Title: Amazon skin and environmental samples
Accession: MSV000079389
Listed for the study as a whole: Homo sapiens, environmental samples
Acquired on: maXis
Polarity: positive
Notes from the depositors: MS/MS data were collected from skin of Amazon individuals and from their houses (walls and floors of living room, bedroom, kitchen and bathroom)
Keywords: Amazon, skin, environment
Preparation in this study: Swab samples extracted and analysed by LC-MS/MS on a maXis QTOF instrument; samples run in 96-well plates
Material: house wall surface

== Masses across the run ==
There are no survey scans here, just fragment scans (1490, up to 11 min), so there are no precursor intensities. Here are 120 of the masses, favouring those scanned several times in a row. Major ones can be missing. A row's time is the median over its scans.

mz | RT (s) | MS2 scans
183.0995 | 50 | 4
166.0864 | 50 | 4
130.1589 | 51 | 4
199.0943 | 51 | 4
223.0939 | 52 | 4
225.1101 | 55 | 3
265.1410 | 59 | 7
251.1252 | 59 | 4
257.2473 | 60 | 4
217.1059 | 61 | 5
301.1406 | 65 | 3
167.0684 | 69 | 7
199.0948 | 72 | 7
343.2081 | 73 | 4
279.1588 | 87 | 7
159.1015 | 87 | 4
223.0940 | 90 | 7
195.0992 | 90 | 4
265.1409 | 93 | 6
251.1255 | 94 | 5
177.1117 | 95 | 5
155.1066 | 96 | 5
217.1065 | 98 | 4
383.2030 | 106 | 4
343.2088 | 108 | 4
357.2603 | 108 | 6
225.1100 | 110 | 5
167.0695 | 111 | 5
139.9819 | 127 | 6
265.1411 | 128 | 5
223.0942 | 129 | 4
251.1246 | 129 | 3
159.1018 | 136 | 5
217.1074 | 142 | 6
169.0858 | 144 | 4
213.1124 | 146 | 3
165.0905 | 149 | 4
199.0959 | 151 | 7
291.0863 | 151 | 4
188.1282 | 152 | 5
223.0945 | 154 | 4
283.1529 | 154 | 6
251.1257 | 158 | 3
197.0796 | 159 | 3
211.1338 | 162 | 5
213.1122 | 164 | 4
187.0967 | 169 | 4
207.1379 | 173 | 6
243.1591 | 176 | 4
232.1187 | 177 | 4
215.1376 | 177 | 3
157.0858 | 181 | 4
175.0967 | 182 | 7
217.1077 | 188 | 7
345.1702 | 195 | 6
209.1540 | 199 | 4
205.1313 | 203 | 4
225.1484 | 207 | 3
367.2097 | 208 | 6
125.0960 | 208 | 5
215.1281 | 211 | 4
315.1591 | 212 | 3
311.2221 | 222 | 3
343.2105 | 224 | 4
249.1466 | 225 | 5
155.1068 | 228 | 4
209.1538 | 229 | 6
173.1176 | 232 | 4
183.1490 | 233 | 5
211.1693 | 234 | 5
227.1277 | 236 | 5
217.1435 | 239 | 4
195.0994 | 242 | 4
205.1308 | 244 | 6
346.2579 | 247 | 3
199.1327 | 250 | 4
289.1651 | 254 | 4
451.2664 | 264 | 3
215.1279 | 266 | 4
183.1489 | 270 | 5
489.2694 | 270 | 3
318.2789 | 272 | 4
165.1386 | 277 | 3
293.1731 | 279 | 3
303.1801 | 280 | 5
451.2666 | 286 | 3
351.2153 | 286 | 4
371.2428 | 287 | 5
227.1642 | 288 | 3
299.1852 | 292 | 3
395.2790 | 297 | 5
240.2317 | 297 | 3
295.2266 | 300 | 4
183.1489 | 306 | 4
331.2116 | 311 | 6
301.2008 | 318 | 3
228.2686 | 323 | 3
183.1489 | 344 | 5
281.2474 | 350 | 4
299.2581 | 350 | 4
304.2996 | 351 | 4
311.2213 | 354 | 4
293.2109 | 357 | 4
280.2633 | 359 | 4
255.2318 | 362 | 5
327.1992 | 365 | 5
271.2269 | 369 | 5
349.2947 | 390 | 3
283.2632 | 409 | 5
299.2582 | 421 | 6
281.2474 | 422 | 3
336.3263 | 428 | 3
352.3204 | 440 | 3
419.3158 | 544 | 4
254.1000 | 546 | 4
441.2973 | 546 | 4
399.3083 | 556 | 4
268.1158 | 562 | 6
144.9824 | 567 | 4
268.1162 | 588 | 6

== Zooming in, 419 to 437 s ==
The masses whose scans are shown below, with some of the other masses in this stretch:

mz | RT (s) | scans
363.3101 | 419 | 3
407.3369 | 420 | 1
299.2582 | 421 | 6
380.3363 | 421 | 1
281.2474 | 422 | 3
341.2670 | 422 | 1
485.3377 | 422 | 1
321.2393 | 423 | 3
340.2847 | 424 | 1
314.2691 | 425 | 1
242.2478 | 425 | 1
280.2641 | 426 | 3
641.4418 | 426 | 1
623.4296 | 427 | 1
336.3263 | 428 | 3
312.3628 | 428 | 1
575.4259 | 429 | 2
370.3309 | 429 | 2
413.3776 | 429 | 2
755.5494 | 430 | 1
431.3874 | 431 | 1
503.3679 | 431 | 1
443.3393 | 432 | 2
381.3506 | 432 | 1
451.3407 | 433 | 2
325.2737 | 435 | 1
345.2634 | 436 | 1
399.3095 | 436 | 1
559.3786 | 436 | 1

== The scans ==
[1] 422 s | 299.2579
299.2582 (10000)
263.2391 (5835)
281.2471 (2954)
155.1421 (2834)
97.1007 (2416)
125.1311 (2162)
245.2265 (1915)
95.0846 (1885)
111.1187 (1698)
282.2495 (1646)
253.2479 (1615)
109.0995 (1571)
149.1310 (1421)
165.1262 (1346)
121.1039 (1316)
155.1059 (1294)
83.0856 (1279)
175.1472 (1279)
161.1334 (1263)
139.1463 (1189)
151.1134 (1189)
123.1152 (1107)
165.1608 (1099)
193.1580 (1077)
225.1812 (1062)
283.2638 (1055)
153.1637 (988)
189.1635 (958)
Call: Composition C18H35O3+; not identified further. A better scan would help confirm this.

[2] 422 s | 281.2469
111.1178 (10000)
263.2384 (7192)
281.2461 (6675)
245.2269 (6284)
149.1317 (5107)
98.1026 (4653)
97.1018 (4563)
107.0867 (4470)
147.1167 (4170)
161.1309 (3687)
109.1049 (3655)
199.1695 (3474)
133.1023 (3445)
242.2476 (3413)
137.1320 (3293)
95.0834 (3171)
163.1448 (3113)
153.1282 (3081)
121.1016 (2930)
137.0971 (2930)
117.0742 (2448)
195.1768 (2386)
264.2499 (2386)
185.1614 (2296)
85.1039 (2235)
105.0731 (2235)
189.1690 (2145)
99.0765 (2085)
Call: Composition C18H33O2+; not identified further.

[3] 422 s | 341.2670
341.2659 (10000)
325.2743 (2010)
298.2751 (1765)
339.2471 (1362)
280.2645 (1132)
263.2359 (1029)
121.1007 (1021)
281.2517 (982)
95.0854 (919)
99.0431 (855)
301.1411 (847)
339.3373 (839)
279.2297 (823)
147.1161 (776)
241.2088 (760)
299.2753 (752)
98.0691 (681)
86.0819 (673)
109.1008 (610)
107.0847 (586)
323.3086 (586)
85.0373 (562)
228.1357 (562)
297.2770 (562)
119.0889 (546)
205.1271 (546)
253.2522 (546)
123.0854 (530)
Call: Composition C18H38NaO4+; not identified further. This ion alone may not settle the call.

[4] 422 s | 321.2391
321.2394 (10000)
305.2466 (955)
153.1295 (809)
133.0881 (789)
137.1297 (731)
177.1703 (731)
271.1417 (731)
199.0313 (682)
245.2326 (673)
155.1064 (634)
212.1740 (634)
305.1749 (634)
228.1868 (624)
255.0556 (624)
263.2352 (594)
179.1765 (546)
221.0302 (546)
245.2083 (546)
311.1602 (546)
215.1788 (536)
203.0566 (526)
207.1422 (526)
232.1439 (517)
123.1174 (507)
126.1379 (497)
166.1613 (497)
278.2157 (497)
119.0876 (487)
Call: Ion formula probably C18H34NaO3+. This ion alone may not settle the call.

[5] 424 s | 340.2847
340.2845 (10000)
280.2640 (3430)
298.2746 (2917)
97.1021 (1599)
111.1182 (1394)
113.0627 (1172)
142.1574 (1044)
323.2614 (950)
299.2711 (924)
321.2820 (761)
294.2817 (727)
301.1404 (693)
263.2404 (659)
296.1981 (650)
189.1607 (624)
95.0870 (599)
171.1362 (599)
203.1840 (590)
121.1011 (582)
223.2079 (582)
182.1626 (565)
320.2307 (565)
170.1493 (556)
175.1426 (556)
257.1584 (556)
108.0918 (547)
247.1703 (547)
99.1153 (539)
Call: Ion formula probably C20H38NO3+. A better scan would help confirm this.

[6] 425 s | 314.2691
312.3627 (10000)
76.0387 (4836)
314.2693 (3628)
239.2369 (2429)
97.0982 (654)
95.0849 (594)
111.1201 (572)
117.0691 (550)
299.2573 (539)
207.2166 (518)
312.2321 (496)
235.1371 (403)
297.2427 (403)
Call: Composition C18H36NO3+; not identified further.

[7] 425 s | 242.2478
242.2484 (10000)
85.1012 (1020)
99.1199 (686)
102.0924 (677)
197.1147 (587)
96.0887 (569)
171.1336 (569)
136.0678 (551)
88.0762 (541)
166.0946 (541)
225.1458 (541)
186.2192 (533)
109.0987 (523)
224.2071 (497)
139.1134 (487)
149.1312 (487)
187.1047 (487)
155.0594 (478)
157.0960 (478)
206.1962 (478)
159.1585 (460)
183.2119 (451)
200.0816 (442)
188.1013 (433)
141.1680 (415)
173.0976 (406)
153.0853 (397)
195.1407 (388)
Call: Ion formula probably C15H32NO+.

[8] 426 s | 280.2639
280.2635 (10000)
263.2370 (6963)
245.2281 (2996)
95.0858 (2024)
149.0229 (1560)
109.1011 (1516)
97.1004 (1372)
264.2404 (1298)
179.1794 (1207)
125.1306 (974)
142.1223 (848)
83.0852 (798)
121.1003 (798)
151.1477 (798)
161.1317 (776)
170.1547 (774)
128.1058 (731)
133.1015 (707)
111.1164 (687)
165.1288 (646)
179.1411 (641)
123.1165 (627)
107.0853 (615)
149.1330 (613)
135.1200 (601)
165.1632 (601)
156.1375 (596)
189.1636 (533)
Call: Tentatively the lipid FA 18:2 amide (C18H33NO, [M+H]+).
Peak formulas, by exact mass: 280.2635 precursor; 263.2370 C18H31O+; 179.1794 C13H23+; 170.1547 C10H20NO+; 165.1632 C12H21+; 156.1375 C9H18NO+; 151.1477 C11H19+; 149.1330 C11H17+; 142.1223 C8H16NO+; 133.1015 C10H13+; 123.1165 C9H15+; 121.1003 C9H13+; 111.1164 C8H15+; 109.1011 C8H13+; 107.0853 C8H11+; 97.1004 C7H13+; 95.0858 C7H11+; 83.0852 C6H11+

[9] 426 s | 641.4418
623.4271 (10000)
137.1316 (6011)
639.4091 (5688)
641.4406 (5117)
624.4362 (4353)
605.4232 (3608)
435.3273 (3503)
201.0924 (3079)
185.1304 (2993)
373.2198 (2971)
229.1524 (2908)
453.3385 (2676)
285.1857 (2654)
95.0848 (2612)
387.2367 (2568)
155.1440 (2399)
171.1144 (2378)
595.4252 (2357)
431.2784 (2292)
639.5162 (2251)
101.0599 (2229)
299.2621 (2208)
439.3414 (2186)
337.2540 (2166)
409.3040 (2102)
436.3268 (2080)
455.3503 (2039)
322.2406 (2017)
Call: Ion formula probably C39H61O7+.
Peak formulas, by exact mass: 641.4406 precursor; 624.4362 C39H60O6+•; 623.4271 C39H59O6+; 605.4232 C39H57O5+; 455.3503 C30H47O3+; 453.3385 C30H45O3+; 439.3414 C26H47O5+; 435.3273 C30H43O2+; 431.2784 C26H39O5+; 387.2367 C20H35O7+; 373.2198 C19H33O7+; 337.2540 C24H33O+; 285.1857 C19H25O2+; 155.1440 C10H19O+; 137.1316 C10H17+; 101.0599 C5H9O2+; 95.0848 C7H11+

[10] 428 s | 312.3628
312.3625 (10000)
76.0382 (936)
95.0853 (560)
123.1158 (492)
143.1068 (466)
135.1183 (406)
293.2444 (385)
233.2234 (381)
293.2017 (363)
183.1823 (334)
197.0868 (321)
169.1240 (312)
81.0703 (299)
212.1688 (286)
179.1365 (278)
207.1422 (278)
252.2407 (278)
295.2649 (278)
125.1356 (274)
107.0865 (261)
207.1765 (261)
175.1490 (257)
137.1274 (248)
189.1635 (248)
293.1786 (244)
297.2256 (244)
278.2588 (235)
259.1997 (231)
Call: Fragments with one fitting formula: 107.0865 C8H11+, 95.0853 C7H11+, 81.0703 C6H9+. No confident formula. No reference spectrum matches.

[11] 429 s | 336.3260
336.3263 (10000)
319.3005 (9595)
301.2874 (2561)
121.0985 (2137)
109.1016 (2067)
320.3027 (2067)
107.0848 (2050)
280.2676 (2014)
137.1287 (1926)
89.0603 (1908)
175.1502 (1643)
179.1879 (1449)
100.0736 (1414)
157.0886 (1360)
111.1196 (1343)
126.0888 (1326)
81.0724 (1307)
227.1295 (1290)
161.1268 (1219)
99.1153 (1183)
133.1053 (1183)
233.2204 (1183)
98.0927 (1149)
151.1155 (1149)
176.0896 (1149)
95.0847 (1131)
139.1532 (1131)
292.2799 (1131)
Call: Ion formula probably C22H42NO+.

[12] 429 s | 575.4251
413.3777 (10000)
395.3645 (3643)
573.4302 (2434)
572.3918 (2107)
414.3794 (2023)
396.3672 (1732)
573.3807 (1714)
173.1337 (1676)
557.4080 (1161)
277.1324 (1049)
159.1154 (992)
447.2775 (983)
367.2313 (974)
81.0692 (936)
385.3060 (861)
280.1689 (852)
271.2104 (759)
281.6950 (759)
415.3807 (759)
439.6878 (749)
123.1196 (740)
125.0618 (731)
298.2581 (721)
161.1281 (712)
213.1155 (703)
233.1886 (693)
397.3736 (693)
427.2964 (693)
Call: Fragments with one fitting formula: 81.0692 C6H9+. No confident formula. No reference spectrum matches.

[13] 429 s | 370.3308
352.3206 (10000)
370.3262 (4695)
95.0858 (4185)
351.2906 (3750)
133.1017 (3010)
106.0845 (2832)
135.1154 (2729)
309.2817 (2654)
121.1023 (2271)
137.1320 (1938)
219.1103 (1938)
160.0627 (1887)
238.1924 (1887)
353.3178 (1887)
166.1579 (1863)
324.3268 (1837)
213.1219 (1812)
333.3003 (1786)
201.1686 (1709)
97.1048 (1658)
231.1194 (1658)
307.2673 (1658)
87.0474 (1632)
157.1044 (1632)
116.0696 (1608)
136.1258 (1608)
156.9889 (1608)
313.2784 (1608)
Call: Composition C22H44NO3+; not identified further. A better scan would help confirm this.

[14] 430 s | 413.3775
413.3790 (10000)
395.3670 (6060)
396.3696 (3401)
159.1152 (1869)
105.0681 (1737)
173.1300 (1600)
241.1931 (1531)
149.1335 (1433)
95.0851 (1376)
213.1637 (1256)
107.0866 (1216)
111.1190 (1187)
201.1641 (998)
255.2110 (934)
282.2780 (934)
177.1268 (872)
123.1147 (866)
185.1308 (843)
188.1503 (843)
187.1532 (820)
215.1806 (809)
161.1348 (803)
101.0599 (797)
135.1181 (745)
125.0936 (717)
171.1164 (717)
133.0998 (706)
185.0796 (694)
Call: Composition C29H49O+; not identified further.

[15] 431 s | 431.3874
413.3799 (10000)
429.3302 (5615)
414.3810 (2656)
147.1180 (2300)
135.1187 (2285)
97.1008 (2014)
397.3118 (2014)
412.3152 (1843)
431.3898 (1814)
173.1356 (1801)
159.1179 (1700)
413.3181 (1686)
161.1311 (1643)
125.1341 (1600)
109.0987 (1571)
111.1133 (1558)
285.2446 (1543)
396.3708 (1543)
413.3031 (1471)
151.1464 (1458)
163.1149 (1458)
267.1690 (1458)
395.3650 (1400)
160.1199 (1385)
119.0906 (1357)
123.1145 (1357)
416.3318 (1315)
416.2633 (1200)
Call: Ion formula probably C29H51O2+. Much of the strong signal is not assigned to this ion.

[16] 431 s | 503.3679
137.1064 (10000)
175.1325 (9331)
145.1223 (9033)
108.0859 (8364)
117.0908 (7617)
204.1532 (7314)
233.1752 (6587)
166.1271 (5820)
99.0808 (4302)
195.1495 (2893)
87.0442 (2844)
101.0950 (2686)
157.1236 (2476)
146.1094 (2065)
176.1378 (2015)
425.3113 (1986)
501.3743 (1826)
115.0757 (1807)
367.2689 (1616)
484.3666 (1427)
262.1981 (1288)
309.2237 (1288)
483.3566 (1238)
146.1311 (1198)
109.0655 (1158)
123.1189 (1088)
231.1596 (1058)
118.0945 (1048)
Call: Fragments with one fitting formula: 115.0757 C6H11O2+, 109.0655 C7H9O+, 99.0808 C6H11O+, 87.0442 C4H7O2+. No confident formula. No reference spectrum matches.

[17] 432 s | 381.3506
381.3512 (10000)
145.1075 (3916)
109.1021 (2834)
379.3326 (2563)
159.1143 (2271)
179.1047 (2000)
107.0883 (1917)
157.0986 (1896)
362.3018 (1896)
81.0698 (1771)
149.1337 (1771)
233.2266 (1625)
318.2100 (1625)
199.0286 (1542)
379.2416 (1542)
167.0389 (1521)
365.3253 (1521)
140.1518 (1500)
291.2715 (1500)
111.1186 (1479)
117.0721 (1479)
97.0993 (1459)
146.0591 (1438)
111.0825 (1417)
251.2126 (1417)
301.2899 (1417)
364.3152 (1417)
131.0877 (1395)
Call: Ion formula probably C28H45+. A better scan would help confirm this. Much of the strong signal is not assigned to this ion.

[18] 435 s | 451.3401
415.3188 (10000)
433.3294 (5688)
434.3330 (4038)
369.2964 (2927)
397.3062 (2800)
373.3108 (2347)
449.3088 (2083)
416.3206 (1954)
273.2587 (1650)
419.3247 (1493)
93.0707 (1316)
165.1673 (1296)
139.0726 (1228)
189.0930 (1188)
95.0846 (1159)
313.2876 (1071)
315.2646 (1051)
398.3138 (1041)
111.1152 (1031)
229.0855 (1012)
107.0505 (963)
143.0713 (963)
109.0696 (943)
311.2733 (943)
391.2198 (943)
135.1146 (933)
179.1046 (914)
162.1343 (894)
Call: Ion formula probably C27H47O5+. A better scan would help confirm this.
Peak formulas, by exact mass: 433.3294 C27H45O4+; 415.3188 C27H43O3+; 373.3108 C25H41O2+; 313.2876 C23H37+; 273.2587 C20H33+; 143.0713 C7H11O3+; 95.0846 C7H11+; 93.0707 C7H9+

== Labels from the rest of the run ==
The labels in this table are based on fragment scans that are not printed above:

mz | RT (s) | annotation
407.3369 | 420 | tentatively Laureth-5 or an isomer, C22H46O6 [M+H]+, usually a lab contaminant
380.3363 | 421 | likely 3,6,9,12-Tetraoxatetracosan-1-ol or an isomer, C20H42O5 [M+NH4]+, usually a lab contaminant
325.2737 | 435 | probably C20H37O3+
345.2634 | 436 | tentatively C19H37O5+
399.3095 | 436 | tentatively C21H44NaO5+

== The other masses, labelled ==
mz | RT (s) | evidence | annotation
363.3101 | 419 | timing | probably [M+H]+ of the molecule that gives 380.3363 (likely 3,6,9,12-Tetraoxatetracosan-1-ol or an isomer), usually a lab contaminant
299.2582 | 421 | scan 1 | probably C18H35O3+
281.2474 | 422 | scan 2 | probably C18H33O2+
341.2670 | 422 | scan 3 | probably C18H38NaO4+
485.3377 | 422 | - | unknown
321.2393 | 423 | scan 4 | tentatively C18H34NaO3+
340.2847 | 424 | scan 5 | tentatively C20H38NO3+
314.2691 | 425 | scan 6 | probably C18H36NO3+
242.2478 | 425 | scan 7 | tentatively C15H32NO+
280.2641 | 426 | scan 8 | tentatively FA 18:2 amide, C18H33NO [M+H]+
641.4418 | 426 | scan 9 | tentatively C39H61O7+
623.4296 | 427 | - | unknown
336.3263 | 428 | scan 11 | tentatively C22H42NO+
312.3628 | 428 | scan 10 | unknown
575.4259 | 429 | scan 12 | unknown
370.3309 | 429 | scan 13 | probably C22H44NO3+
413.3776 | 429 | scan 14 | probably C29H49O+
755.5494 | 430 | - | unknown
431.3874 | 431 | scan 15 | tentatively C29H51O2+ (the spectrum may be mixed)
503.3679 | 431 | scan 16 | unknown
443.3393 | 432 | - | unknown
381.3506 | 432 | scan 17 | tentatively C28H45+ (the spectrum may be mixed)
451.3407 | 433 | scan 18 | tentatively C27H47O5+
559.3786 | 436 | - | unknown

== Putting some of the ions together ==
- At 421 s, 2 masses probably come from one molecule, likely 3,6,9,12-Tetraoxatetracosan-1-ol or an isomer (C20H42O5), usually a lab contaminant: 380.3363 [M+NH4]+ and 363.3101 [M+H]+.